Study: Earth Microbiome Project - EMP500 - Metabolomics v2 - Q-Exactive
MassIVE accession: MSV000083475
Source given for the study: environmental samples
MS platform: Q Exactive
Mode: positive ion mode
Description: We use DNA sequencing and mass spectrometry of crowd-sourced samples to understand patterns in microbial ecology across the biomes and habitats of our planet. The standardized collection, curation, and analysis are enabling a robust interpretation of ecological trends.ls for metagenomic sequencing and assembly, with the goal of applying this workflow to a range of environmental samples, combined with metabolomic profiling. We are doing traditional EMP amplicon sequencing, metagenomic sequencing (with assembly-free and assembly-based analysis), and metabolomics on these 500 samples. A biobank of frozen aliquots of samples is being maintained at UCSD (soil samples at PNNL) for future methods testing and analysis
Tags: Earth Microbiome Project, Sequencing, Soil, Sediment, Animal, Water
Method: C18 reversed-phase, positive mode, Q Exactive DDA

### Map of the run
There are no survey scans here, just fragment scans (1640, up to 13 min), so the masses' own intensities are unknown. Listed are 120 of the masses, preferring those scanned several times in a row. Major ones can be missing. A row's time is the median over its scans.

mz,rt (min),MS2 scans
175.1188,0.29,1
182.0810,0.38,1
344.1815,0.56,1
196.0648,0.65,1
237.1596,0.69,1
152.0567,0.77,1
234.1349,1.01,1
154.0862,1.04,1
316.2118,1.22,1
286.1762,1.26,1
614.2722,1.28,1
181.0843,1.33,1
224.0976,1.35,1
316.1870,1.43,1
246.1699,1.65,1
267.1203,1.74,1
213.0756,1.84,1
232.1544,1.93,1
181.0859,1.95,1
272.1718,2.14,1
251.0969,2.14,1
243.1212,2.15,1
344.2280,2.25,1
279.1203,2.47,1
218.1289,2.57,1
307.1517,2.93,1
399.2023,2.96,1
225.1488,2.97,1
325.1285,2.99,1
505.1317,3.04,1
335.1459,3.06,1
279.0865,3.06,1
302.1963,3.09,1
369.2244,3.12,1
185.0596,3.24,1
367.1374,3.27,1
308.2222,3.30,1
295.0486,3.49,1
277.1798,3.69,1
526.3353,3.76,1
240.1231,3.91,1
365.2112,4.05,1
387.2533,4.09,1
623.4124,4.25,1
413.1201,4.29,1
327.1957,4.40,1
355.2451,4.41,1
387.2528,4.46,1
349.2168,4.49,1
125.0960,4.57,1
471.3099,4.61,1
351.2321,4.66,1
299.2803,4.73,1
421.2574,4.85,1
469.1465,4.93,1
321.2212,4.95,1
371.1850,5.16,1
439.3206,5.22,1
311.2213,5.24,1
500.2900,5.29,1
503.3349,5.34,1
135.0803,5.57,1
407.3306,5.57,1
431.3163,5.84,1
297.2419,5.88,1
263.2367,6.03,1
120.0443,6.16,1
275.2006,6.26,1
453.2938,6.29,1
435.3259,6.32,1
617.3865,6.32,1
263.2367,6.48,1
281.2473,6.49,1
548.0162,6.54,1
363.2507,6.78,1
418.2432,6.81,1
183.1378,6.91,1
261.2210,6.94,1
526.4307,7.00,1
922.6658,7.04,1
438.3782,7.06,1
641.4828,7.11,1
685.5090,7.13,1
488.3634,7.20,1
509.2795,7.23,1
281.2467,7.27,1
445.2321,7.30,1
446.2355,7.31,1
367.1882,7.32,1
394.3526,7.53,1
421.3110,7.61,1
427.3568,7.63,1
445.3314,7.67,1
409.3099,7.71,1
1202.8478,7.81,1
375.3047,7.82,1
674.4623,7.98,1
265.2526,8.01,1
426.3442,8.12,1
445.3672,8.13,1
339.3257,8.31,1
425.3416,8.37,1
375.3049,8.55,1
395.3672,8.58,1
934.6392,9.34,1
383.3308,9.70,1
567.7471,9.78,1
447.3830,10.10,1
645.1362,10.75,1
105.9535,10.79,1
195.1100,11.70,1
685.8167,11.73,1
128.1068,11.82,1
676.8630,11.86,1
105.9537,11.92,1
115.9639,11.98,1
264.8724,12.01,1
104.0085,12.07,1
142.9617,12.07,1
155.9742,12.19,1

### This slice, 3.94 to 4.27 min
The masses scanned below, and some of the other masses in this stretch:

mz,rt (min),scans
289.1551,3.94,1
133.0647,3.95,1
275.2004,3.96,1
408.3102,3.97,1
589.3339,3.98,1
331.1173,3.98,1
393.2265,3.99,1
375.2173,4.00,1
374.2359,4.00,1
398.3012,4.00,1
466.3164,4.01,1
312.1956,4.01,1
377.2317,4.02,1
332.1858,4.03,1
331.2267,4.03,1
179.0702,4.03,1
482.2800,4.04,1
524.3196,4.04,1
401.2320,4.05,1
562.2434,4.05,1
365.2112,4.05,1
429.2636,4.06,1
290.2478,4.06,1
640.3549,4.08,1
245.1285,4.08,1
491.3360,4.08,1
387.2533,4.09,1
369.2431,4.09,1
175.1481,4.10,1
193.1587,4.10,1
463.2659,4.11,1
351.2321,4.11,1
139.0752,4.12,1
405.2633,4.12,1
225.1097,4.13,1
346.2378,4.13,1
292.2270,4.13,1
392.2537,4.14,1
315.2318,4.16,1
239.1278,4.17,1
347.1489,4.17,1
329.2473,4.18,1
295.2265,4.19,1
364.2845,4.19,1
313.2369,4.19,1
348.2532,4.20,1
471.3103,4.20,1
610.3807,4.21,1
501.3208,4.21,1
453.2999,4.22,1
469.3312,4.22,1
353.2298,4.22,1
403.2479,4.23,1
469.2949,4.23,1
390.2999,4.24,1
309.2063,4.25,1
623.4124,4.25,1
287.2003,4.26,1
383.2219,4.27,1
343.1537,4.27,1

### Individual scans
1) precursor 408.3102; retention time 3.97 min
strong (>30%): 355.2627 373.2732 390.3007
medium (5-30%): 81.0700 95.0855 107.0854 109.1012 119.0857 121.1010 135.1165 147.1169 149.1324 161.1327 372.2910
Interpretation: Composition C24H42NO4+; not identified further. Likely class: Steroids and steroid derivatives.

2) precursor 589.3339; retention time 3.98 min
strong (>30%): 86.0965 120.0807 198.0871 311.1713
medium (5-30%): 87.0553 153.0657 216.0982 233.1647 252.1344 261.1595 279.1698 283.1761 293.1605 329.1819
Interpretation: Composition C29H45N6O7+; not identified further.

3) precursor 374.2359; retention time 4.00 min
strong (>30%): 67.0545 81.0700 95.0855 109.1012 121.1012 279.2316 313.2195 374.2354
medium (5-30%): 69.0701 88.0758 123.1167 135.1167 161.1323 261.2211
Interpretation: Ion C19H36NO4S+; neutral C19H35NO4S, RDBE 3; structure open.

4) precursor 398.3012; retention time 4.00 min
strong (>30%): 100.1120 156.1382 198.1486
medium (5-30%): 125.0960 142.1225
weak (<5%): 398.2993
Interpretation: [M+H]+ of C21H39N3O4; best candidate, uncertain: CC=C(NC(=O)CC(CCCCC)NC(=O)C(C)C(N)CCCCC)C(=O)O.
Candidates for C21H39N3O4 [M+H]+, with the chance of each:
- 0.64 CC=C(NC(=O)CC(CCCCC)NC(=O)C(C)C(N)CCCCC)C(=O)O
- 0.36 other

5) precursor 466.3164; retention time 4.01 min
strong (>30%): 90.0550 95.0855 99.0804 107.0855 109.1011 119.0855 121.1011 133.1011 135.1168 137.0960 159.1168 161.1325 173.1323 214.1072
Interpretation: Composition C26H44NO6+; not identified further.
Candidates for C26H43NO6 [M+H]+, with the chance of each:
- 0.14 CCC(O)C(C)C1OC1CC(C)C=CC=C(C)C1OC(CC(=O)NC(C)C(=O)O)CCC1C (in silico)
- 0.86 other

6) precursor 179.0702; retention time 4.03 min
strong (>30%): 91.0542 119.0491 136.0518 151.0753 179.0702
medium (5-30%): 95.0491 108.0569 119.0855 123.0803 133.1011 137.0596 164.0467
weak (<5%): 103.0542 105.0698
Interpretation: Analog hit: IsoFerulic acid | COc1ccc(C=CC(=O)O)cc1O | [M+H-H2O]+ | delta +2.0157 | +H2. That gives C10H11O3+. The scaffold is a hypothesis.

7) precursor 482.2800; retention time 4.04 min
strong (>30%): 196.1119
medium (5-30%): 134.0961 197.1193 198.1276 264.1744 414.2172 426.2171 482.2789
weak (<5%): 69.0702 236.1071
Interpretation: C31H36N3O2+; most likely C31H35N3O2 as [M+H]+. No structure assigned.

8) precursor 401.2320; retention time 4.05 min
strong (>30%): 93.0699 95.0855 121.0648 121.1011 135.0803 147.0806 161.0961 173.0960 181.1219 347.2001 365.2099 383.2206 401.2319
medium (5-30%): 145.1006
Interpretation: Composition C24H33O5+; not identified further. Likely class: Steroids and steroid derivatives.

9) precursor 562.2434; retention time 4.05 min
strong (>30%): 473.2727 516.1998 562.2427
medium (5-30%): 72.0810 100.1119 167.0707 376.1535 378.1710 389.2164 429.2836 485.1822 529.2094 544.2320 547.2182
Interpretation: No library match. No confident formula. Neutral losses: H2O to 544.2320. By mass alone: 167.0707 C9H11O3+, 100.1119 C6H14N+, 72.0810 C4H10N+.

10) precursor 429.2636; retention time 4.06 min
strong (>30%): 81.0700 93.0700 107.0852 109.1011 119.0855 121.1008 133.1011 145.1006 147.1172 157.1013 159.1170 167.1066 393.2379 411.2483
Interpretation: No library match. No confident formula. By mass alone: 159.1170 C12H15+, 133.1011 C10H13+, 109.1011 C8H13+, 107.0852 C8H11+, 81.0700 C6H9+.

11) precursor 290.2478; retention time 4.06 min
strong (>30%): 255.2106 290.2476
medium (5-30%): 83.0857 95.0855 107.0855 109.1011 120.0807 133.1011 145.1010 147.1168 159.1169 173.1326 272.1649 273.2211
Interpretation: Composition C19H32NO+; not identified further.

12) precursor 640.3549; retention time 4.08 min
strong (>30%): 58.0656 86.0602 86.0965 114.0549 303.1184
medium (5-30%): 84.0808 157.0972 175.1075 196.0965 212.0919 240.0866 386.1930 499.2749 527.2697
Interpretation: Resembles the [M+H]+ spectrum of 3-(1-Carboxyethyl)cyclo[D-Lac-L-Pro-L-Ile-N-methyl-L-Val-N-methyl-L-Ala-betaAla-] (CCC(C)C1NC(=O)C2CCCN2C(=O)C(CC(C)C(=O)O)OC(=O)CCNC(=O)C(C)N(C)C(=O)C(C(C)C)N(C)C1=O, m/z 624.3603); the precursor differs by +O. So [M+H]+ of C30H49N5O10. The formula is firmer than the structure.

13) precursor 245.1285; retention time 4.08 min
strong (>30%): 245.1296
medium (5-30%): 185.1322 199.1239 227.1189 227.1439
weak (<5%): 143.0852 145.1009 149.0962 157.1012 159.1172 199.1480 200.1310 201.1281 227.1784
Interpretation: C14H17N2O2+; most likely C14H16N2O2 as [M+H]+. No structure assigned.

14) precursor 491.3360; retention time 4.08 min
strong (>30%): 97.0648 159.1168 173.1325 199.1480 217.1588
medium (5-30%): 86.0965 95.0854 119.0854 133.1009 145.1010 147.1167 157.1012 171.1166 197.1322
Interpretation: Level 4: C29H47O6+.

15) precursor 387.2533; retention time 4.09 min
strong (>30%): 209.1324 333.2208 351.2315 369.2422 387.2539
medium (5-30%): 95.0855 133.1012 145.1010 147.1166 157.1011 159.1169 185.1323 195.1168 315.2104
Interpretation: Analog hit: cholic acid | CC(CCC(=O)O)C1CCC2C3C(O)CC4CC(O)CCC4(C)C3CC(O)C12C | [M+H-H2O]+ | delta -4.0313 | -H4. That gives C24H35O4+. The link is tentative.

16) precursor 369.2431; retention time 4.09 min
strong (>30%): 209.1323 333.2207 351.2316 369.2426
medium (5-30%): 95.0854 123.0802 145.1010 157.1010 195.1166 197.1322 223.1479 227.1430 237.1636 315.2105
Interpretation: Composition C24H33O3+; not identified further.

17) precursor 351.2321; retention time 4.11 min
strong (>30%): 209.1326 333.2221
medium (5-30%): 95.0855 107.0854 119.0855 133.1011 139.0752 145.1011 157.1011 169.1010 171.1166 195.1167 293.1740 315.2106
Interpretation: Ion formula probably C24H31O2+.

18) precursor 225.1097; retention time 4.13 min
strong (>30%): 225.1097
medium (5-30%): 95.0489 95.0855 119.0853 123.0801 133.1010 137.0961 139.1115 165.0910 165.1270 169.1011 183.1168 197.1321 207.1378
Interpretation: C10H18NaO4+; most likely C10H18O4 as [M+Na]+. No structure assigned. This scan alone may not settle the call.

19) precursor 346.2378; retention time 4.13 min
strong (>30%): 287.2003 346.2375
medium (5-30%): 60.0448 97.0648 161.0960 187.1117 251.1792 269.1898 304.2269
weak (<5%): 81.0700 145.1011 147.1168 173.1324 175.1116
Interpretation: C21H32NO3+; most likely C21H31NO3 as [M+H]+. No structure assigned.
Candidates for C21H31NO3 [M+H]+, with the chance of each:
- 0.11 CC(=O)NC1CC(=O)CC2CCC3C4CC(=O)CC4(C)CCC3C21C
- 0.05 CC(=O)NC1CCC2(C)C(CCC3C4CCC(=O)C4(C)CC(=O)C32)C1 (in silico)
- 0.84 other

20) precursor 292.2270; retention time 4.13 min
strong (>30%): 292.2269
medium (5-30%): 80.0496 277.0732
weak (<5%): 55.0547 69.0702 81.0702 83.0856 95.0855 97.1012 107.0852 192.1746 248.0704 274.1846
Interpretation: [M]+ of C18H30NO2; a weak lead is 13-pyridin-1-ium-1-yltridecanoic acid, O=C(O)CCCCCCCCCCCC[n+]1ccccc1 or something close to it.

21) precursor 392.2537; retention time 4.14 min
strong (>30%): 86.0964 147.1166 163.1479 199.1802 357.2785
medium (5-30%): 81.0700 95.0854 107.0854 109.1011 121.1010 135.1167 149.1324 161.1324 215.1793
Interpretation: C21H34N3O4+; most likely C21H33N3O4 as [M+H]+. No structure assigned. This scan alone may not settle the call.

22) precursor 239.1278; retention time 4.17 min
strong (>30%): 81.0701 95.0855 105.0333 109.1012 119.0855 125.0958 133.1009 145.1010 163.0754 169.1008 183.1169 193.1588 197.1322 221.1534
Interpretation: Ion formula probably C13H19O4+.

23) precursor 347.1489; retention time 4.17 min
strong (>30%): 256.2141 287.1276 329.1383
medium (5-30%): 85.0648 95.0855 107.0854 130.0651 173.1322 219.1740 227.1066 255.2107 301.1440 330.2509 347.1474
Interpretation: C19H23O6+; most likely C19H22O6 as [M+H]+. No structure assigned.

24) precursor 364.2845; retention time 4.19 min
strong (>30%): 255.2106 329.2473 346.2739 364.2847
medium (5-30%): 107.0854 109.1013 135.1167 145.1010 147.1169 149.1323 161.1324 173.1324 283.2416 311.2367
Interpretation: Composition C22H38NO3+; not identified further. Likely class: Steroids and steroid derivatives.

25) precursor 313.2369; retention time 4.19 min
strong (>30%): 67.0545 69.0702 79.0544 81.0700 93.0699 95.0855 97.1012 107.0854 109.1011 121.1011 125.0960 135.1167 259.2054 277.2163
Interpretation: Tentatively the lipid FA 18:1;O3 (C18H34O5, [M+H-H2O]+).

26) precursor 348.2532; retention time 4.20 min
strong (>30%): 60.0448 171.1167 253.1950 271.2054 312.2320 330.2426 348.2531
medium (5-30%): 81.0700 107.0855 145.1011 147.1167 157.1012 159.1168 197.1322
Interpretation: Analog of Amafolone (CC12CCC3C(CCC4CC(N)C(O)CC43C)C1CCC2=O); mass difference +42.0106, +C2H2O. Likely C21H33NO3, observed as [M+H]+. The scaffold is a hypothesis.

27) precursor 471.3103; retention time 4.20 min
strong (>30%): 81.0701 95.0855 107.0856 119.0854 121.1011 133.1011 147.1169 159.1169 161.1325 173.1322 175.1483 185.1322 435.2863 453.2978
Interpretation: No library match. No confident formula. By mass alone: 159.1169 C12H15+, 147.1169 C11H15+, 133.1011 C10H13+, 119.0854 C9H11+, 95.0855 C7H11+.

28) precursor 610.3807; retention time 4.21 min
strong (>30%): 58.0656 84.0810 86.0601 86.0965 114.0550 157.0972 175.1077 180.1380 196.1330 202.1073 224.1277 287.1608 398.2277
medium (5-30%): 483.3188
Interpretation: Likely Destruxin C, CCC(C)C1NC(=O)C2CCCN2C(=O)C(CC(C)CO)OC(=O)CCNC(=O)C(C)N(C)C(=O)C(C(C)C)N(C)C1=O or a close isomer (C30H51N5O8, [M+H]+). Likely class: Peptidomimetics.

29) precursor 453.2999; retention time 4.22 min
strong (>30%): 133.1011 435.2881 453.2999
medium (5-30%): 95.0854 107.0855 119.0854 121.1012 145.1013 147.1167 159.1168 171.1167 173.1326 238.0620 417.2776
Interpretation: Composition C29H41O4+; not identified further.

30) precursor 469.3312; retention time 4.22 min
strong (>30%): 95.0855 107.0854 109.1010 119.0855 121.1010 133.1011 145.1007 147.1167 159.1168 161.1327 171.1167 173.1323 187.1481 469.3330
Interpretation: C30H45O4+; most likely C30H44O4 as [M+H]+. No structure assigned. Likely class: Prenol lipids.
Candidates for C30H44O4 [M+H]+, with the chance of each:
- 0.07 CC1(C(=O)O)CCC2(C)CCC3(C)C(=C2C1)CC(=O)C1C2(C)CCC(=O)C(C)(C)C2CCC13C
- 0.03 CC1(C)CCC23CCC4(C)C(CCC5C6(C)CC(=O)C(=O)C(C)(C)C6CCC54C)C2C1OC3=O
- 0.90 other

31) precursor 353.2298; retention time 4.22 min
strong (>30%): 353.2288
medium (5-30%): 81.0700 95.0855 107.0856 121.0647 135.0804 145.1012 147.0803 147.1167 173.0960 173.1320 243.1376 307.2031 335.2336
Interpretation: Ion formula probably C18H34NaO5+. This ion alone may not settle the call.

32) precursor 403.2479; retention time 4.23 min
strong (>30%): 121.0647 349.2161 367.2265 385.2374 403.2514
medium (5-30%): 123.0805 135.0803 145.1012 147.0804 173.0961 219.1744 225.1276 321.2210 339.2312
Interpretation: Level 3: related to the [M+H-H2O]+ ion of Gitoxigenin, CC12CCC(O)CC1CCC1C2CCC2(C)C(C3=CC(=O)OC3)C(O)CC12O, with +CH2O (+30.0106 Da). Ion formula C24H35O5+. Treat the relationship as a lead only.

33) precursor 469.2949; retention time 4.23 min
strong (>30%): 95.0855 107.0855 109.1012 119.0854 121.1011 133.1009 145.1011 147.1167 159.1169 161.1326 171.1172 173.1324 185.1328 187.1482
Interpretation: Composition C29H41O5+; not identified further.
Candidates for C29H40O5 [M+H]+, with the chance of each:
- 0.07 C=C(C)C1CC=C2C(CCC3(C)C4C(=C(CC(=O)O)C(=O)CC4C)CC23C)C1(C)CCC(=O)O
- 0.04 breynceanothanolic acid, C=C(C)C1CCC2(C(=O)O)CCC34C(=O)OC5(CCC3C12)C4(C)CCC12OC15C(C)CC2(C)C
- 0.89 other

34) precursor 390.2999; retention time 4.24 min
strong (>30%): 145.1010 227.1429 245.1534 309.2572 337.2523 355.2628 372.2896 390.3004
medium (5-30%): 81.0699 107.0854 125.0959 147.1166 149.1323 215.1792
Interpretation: Composition C24H40NO3+; not identified further.

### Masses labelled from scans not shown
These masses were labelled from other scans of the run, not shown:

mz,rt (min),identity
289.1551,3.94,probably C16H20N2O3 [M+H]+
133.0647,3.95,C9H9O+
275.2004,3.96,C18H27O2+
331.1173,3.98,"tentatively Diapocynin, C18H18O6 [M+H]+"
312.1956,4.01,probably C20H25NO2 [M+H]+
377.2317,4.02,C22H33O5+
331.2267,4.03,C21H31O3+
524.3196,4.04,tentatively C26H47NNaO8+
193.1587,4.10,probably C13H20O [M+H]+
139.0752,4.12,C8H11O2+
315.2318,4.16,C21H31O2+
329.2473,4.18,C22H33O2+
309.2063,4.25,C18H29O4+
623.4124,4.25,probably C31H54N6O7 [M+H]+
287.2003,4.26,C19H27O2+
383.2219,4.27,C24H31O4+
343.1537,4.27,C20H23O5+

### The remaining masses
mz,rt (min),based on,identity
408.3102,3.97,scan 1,C24H42NO4+
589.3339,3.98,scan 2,C29H45N6O7+
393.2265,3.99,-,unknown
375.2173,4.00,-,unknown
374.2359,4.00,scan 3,C19H36NO4S+
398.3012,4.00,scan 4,"tentatively CC=C(NC(=O)CC(CCCCC)NC(=O)C(C)C(N)CCCCC)C(=O)O, C21H39N3O4 [M+H]+"
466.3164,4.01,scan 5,C26H44NO6+
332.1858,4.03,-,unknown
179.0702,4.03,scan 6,C10H11O3+
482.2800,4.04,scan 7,probably C31H35N3O2 [M+H]+
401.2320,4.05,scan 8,C24H33O5+
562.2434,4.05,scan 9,unknown
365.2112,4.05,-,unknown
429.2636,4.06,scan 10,unknown
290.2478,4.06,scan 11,C19H32NO+
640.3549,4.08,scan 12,probably C30H49N5O10 [M+H]+
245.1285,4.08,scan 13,probably C14H16N2O2 [M+H]+
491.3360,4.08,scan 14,C29H47O6+
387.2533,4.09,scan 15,C24H35O4+
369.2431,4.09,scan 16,C24H33O3+
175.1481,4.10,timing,probably [M+H-H2O]+ of the molecule that gives 193.1587 (C13H20O)
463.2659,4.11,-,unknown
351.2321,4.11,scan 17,tentatively C24H31O2+
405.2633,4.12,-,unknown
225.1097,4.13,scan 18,probably C10H18O4 [M+Na]+
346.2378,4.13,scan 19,probably C21H31NO3 [M+H]+
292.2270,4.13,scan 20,"tentatively 13-pyridin-1-ium-1-yltridecanoic acid or an isomer, C18H30NO2 [M]+"
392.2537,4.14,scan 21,probably C21H33N3O4 [M+H]+
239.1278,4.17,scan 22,tentatively C13H19O4+
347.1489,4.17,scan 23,probably C19H22O6 [M+H]+
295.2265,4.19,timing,probably [M+H-2H2O]+ of the molecule that gives 313.2369 (tentatively FA 18:1;O3)
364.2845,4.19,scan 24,C22H38NO3+
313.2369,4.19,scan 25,"tentatively FA 18:1;O3, C18H34O5 [M+H-H2O]+"
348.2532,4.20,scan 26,probably C21H33NO3 [M+H]+
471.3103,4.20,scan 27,unknown
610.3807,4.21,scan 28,"likely Destruxin C or an isomer, C30H51N5O8 [M+H]+"
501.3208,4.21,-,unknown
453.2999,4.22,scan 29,C29H41O4+
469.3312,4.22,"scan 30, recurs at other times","probably C30H44O4 [M+H]+ (perhaps background, or a peak's tail)"
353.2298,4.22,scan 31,tentatively C18H34NaO5+
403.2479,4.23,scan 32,C24H35O5+
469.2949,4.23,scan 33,C29H41O5+
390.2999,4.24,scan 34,C24H40NO3+

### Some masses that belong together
- At 4.10 min, 2 masses probably come from one molecule, C13H20O: 193.1587 [M+H]+ and 175.1481 [M+H-H2O]+.
- At 4.19 min, 2 masses probably come from one molecule, tentatively FA 18:1;O3 (C18H34O5): 313.2369 [M+H-H2O]+ and 295.2265 [M+H-2H2O]+.